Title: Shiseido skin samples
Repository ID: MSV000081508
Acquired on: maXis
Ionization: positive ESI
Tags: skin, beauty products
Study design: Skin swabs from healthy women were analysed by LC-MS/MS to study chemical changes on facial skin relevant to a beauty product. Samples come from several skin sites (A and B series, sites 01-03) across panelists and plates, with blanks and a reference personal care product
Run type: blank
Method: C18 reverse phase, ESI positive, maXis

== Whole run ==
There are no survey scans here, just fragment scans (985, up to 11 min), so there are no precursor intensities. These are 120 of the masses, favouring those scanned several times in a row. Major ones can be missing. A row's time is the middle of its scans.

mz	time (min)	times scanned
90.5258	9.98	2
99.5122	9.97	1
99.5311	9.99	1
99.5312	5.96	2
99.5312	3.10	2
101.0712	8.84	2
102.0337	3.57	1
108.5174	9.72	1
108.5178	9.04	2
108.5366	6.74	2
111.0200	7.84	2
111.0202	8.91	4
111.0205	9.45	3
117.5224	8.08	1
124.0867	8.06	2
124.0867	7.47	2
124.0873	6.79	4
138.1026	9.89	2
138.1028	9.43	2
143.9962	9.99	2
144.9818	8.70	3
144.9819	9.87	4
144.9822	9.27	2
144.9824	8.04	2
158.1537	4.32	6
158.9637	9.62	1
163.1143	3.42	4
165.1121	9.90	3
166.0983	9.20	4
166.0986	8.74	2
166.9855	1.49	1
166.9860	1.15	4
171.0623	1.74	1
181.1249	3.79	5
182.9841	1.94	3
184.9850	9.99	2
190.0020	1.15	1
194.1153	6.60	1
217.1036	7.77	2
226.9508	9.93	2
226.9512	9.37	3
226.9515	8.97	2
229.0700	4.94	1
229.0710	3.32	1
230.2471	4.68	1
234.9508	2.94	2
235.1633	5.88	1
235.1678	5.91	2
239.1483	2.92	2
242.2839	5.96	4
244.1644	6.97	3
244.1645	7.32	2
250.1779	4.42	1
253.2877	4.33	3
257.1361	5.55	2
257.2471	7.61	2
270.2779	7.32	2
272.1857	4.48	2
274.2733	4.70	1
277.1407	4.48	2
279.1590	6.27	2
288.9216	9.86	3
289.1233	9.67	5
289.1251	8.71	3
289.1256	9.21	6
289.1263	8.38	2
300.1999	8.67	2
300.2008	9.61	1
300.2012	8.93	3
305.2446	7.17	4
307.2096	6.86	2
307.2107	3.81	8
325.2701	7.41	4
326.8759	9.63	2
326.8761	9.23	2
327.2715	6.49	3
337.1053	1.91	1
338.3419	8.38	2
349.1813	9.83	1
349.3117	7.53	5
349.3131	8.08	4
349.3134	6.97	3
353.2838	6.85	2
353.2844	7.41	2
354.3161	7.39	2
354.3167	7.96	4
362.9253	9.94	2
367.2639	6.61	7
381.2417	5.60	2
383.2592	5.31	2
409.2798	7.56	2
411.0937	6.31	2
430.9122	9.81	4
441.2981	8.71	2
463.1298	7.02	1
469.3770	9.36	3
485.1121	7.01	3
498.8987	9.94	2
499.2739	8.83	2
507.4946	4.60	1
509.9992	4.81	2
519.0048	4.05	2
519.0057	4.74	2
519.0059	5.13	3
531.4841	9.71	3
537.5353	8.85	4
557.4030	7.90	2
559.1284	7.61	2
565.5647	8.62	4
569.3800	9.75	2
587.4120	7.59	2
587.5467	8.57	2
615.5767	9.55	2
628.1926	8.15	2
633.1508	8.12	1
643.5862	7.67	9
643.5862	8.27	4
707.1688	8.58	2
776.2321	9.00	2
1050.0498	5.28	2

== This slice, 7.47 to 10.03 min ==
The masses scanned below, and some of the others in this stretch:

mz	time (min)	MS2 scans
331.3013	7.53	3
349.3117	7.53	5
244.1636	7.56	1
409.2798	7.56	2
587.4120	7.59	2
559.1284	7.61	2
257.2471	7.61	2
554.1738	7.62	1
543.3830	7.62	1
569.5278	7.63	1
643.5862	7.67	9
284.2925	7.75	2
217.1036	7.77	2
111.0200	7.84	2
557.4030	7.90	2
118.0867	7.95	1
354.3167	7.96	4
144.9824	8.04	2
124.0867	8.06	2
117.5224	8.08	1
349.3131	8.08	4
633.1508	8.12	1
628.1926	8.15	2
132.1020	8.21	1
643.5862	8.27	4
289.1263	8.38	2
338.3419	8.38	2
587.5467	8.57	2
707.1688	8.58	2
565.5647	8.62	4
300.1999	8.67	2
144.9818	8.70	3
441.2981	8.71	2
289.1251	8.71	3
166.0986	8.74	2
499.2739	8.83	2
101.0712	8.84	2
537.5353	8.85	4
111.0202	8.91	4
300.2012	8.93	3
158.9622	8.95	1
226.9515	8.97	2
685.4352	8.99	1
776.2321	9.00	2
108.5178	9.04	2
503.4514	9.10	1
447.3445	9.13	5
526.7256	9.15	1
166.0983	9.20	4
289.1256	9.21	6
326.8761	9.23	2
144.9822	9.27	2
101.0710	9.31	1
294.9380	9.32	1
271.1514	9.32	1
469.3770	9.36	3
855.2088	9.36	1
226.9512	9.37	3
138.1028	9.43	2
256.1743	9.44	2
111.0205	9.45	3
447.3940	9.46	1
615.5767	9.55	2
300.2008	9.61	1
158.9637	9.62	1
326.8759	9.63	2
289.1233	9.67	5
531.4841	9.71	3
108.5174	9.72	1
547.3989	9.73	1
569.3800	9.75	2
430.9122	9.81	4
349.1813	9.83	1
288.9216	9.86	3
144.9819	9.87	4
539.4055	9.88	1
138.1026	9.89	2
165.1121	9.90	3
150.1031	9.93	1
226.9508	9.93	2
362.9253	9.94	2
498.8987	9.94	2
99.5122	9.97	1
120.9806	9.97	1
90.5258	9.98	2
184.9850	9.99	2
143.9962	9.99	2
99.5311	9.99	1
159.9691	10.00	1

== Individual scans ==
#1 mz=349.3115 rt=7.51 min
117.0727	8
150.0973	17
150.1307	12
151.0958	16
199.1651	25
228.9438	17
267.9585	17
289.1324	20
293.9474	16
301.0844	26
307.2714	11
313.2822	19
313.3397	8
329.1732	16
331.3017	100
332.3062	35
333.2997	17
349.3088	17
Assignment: Mass differences fit H2O to 331.3017. Ion formula probably C23H41O2+. A better scan would help confirm this. Much of the strong signal is not assigned to this ion.

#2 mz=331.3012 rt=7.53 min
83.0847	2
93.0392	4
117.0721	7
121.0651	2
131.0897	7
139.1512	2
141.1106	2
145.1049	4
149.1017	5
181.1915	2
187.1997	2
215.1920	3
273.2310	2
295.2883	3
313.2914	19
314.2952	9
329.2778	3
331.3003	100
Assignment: Mass differences fit H2O to 313.2914. Ion formula probably C23H39O+. This ion alone may not settle the call.

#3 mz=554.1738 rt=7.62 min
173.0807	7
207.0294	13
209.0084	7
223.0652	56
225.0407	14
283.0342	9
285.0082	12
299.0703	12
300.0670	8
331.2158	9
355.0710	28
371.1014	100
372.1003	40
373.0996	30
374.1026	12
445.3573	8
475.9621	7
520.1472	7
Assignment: Likely siloxane background ion. A better scan would help confirm this. (p = 0.91)

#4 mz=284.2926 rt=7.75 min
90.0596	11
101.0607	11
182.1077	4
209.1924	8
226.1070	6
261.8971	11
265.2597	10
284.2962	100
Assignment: Ion formula probably C18H38NO+. A better scan would help confirm this.

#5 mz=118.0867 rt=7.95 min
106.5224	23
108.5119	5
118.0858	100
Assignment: Ion formula probably C5H12NO2+. A better scan would help confirm this.

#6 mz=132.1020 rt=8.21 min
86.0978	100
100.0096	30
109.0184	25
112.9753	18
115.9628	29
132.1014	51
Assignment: Ion C6H14NO2+, likely [M+H]+ of C6H13NO2; structure open.

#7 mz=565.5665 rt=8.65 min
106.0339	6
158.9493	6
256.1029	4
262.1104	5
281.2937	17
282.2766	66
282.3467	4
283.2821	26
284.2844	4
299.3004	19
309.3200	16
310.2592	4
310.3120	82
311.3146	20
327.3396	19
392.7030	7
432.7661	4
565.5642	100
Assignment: Likely N-[2-(hexadecanoylamino)ethyl]octadecanamide, CCCCCCCCCCCCCCCCCC(=O)NCCNC(=O)CCCCCCCCCCCCCCC or a close isomer (C36H72N2O2, [M+H]+). A better scan would help confirm this. (p = 0.74)

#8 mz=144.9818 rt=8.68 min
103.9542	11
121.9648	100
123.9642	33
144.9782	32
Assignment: Likely inorganic or metal-containing ion. (p = 0.80)

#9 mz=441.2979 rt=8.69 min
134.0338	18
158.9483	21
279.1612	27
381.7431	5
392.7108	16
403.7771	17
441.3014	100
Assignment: Ion formula probably C26H42NaO4+. This ion alone may not settle the call.

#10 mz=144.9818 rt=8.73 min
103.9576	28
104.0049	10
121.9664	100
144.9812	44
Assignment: Ion formula probably C5H2N2NaS+. A better scan would help confirm this. Much of the strong signal is not assigned to this ion.

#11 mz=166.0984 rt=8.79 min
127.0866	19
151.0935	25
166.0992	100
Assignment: Ion formula probably C8H12N3O+. A better scan would help confirm this.

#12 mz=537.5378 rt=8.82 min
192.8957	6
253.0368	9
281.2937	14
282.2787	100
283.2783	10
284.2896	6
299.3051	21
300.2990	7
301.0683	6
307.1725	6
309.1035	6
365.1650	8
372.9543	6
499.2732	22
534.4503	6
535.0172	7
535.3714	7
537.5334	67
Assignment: Fragment formulas: 299.3051 C18H39N2O+, 282.2787 C18H36NO+. Ion formula probably C34H69N2O2+. (p = 0.59).
Structure candidates for C34H68N2O2 [M+H]+, most likely first: N-[2-(hexadecanoylamino)ethyl]hexadecanamide, CCCCCCCCCCCCCCCC(=O)NCCNC(=O)CCCCCCCCCCCCCCC: 0.38; something else: 0.62

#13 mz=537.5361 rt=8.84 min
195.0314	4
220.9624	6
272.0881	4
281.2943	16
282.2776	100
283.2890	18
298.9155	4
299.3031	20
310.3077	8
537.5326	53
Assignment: Assigned ions: 310.3077 C20H40NO+, 299.3031 C18H39N2O+, 282.2776 C18H36NO+, 281.2943 C18H37N2+. [M+H]+ of C34H68N2O2; a weak lead is N-[2-(hexadecanoylamino)ethyl]hexadecanamide, CCCCCCCCCCCCCCCC(=O)NCCNC(=O)CCCCCCCCCCCCCCC or something close to it. (p = 0.65)

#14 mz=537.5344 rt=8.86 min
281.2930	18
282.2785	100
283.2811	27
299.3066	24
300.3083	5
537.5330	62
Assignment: [M+H]+ of C34H68N2O2; a weak lead is N-[2-(hexadecanoylamino)ethyl]hexadecanamide, CCCCCCCCCCCCCCCC(=O)NCCNC(=O)CCCCCCCCCCCCCCC or something close to it. A better scan would help confirm this. (p = 0.59)

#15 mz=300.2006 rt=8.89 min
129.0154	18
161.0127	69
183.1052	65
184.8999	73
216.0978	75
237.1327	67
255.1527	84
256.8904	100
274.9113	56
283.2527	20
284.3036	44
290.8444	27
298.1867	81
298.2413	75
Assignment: Ion formula probably C12H30NO7+. A better scan would help confirm this. Much of the strong signal is not assigned to this ion.

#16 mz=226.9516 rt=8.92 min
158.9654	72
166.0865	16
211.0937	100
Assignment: Likely salt cluster ion. A better scan would help confirm this. (p = 0.95)

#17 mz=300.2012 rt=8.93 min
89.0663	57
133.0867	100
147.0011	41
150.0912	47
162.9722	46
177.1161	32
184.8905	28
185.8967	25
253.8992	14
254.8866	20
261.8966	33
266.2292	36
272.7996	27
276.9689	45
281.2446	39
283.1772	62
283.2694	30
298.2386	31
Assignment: The ion is C12H30NO7+. A better scan would help confirm this. Much of the strong signal is not assigned to this ion.

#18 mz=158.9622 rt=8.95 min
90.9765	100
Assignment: Likely salt cluster ion. A better scan would help confirm this. (p = 0.93)

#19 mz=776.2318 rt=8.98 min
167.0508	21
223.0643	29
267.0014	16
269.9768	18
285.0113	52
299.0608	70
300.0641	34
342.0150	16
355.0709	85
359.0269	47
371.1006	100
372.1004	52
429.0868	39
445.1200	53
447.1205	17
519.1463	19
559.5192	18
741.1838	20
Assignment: Likely siloxane background ion. A better scan would help confirm this. (p = 0.86)

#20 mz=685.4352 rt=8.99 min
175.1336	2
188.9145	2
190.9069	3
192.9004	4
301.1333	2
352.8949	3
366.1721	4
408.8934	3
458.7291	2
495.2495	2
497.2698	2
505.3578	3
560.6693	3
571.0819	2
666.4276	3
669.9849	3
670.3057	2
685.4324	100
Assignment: The ion is C42H63NaO4P+. This ion alone may not settle the call.

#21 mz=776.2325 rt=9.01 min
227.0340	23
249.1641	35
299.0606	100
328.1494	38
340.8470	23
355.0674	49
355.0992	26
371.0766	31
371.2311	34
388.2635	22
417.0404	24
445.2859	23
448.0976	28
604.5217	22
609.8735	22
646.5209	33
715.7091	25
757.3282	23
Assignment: Likely siloxane background ion. A better scan would help confirm this. (p = 0.93)

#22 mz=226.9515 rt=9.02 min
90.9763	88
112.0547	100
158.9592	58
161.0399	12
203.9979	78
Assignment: Likely salt cluster ion. A better scan would help confirm this. (p = 0.95)

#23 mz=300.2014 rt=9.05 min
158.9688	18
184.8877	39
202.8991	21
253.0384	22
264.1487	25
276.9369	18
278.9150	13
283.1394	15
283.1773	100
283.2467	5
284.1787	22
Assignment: Mass differences fit NH3 to 283.1773. Ion formula probably C12H30NO7+. A better scan would help confirm this. Much of the strong signal is not assigned to this ion.

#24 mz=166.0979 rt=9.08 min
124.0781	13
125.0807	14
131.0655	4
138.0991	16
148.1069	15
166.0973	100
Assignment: Ion formula probably C8H12N3O+. A better scan would help confirm this.

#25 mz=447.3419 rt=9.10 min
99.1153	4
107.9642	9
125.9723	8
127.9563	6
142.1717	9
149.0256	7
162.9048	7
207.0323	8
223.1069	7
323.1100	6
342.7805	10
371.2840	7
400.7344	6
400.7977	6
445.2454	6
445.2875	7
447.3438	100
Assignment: Ion formula probably C28H47O4+. A better scan would help confirm this.

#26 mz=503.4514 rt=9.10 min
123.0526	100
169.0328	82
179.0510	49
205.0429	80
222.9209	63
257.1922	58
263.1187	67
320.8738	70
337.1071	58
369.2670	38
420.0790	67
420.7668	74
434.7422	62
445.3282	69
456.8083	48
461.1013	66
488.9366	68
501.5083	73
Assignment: The ion is C30H60N2NaO2+. This ion alone may not settle the call.

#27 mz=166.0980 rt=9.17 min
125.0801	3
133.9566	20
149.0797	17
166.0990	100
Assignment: Ion formula probably C8H12N3O+. A better scan would help confirm this.

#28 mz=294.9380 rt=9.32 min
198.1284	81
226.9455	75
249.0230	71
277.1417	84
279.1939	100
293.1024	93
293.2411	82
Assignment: Likely salt cluster ion. A better scan would help confirm this. (p = 0.76)

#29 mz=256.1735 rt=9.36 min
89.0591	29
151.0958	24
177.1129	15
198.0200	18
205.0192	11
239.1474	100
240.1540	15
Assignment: Mass differences fit NH3 to 239.1474. Candidate ion formulas, none certain: C14H26NOS+, score 0.11. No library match.

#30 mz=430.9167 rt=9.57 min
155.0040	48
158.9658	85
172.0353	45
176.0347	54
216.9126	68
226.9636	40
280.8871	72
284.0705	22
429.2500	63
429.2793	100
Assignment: Likely salt cluster ion. A better scan would help confirm this. (p = 0.56)

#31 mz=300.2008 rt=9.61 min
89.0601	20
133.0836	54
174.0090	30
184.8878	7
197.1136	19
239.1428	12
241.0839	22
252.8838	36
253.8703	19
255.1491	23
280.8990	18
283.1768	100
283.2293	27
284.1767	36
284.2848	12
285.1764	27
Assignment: Ion formula probably C12H30NO7+. A better scan would help confirm this. Much of the strong signal is not assigned to this ion.

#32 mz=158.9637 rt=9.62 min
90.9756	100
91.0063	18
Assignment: Likely salt cluster ion. A better scan would help confirm this. (p = 0.95)

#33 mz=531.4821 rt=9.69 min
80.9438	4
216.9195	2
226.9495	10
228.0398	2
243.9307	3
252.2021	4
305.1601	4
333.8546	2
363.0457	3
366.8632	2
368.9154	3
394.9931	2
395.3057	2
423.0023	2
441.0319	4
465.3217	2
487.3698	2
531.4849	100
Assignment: Ion formula probably C32H64N2NaO2+. This ion alone may not settle the call.

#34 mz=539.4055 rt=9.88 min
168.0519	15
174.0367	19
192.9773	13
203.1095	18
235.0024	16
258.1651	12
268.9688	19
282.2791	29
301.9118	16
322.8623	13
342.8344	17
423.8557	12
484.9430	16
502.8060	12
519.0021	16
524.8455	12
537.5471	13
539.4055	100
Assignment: Ion formula probably C33H56NaO4+. This ion alone may not settle the call. Much of the strong signal is not assigned to this ion.

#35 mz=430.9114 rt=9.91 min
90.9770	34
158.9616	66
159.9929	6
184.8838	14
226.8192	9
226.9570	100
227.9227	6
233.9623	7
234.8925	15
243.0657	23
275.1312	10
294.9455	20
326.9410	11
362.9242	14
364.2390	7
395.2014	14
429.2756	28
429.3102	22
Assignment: Likely salt cluster ion. (p = 0.80)

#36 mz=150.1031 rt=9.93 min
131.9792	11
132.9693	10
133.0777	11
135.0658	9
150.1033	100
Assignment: Mass differences fit NH3 to 133.0777. The ion is C8H12N3+. A better scan would help confirm this.

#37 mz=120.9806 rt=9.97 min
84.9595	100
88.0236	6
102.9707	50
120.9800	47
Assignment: Mass differences fit H2O to 102.9707, 2 H2O to 84.9595. Formula: undetermined. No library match.

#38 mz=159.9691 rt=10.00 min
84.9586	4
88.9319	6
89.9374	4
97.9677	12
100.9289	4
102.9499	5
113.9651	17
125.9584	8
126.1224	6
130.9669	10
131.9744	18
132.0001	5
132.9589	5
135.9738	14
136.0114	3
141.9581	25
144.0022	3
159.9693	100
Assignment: Likely inorganic or metal-containing ion. A better scan would help confirm this. (p = 0.78)

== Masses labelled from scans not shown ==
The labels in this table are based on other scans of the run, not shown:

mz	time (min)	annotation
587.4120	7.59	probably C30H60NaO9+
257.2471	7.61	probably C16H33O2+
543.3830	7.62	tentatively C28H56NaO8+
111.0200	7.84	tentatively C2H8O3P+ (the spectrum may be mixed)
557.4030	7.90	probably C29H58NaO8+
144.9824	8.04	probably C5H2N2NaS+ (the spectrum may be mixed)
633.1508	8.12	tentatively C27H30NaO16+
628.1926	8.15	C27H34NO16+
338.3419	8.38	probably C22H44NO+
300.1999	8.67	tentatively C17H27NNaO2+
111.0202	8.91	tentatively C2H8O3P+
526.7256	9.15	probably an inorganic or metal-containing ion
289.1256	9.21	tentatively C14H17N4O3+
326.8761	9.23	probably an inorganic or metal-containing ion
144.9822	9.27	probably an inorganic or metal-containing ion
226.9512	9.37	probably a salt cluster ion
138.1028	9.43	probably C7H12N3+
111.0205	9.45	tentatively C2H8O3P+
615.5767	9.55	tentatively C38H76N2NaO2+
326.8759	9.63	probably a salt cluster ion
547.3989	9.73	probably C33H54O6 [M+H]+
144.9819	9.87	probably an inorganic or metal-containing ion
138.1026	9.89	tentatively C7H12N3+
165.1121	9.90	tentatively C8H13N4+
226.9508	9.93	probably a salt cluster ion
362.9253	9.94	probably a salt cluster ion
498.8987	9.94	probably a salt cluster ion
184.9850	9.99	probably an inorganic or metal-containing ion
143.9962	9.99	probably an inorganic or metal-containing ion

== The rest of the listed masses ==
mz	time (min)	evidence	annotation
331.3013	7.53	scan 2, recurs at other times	tentatively C23H39O+ (perhaps background, or a peak's tail)
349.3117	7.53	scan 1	tentatively C23H41O2+ (the spectrum may be mixed)
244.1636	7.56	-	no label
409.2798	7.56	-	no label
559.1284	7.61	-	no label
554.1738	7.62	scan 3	probably a siloxane background ion
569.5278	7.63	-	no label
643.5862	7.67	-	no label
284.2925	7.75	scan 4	tentatively C18H38NO+
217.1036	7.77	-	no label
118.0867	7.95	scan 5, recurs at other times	tentatively C5H12NO2+ (perhaps background, or a peak's tail)
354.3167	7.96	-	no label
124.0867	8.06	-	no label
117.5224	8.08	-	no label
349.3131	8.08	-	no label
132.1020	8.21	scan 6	probably C6H13NO2 [M+H]+
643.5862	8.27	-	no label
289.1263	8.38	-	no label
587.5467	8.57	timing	probably [M+Na]+ of the molecule that gives 565.5647 (likely N-[2-(hexadecanoylamino)ethyl]octadecanamide or an isomer), usually a lab contaminant
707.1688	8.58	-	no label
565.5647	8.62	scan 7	likely N-[2-(hexadecanoylamino)ethyl]octadecanamide or an isomer, C36H72N2O2 [M+H]+, usually a lab contaminant
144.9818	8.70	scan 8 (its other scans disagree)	probably an inorganic or metal-containing ion
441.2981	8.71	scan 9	tentatively C26H42NaO4+
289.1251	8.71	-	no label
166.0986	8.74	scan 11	tentatively C8H12N3O+
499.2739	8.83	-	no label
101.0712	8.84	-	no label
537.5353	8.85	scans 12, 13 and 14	tentatively N-[2-(hexadecanoylamino)ethyl]hexadecanamide or an isomer, C34H68N2O2 [M+H]+, usually a lab contaminant
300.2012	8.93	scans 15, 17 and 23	tentatively C12H30NO7+ (the spectrum may be mixed)
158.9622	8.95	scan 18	probably a salt cluster ion
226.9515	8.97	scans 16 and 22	probably a salt cluster ion
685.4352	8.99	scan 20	probably C42H63NaO4P+
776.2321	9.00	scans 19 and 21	probably a siloxane background ion
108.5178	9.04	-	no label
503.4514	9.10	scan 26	probably C30H60N2NaO2+
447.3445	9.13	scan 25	tentatively C28H47O4+
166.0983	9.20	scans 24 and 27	tentatively C8H12N3O+
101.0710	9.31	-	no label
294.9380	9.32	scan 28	probably a salt cluster ion
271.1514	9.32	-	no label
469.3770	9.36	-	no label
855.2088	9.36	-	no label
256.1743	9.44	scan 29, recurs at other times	no label (perhaps background, or a peak's tail)
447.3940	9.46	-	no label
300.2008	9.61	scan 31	tentatively C12H30NO7+ (the spectrum may be mixed)
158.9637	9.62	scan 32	probably a salt cluster ion
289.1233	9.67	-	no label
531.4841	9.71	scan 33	tentatively C32H64N2NaO2+
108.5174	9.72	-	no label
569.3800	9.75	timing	probably [M+Na]+ of the molecule that gives 547.3989 (C33H54O6)
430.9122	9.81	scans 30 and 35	probably a salt cluster ion
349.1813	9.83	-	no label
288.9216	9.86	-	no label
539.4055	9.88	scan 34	tentatively C33H56NaO4+ (the spectrum may be mixed)
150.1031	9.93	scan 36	probably C8H12N3+
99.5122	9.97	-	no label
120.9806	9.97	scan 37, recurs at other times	no label (perhaps background, or a peak's tail)
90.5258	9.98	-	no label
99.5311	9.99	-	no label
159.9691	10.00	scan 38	probably an inorganic or metal-containing ion

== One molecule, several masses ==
- At 8.62 min, 2 masses probably come from one molecule, likely N-[2-(hexadecanoylamino)ethyl]octadecanamide or an isomer (C36H72N2O2), usually a lab contaminant: 565.5647 [M+H]+ and 587.5467 [M+Na]+.
- At 9.73 min, 2 masses probably come from one molecule, C33H54O6: 547.3989 [M+H]+ and 569.3800 [M+Na]+.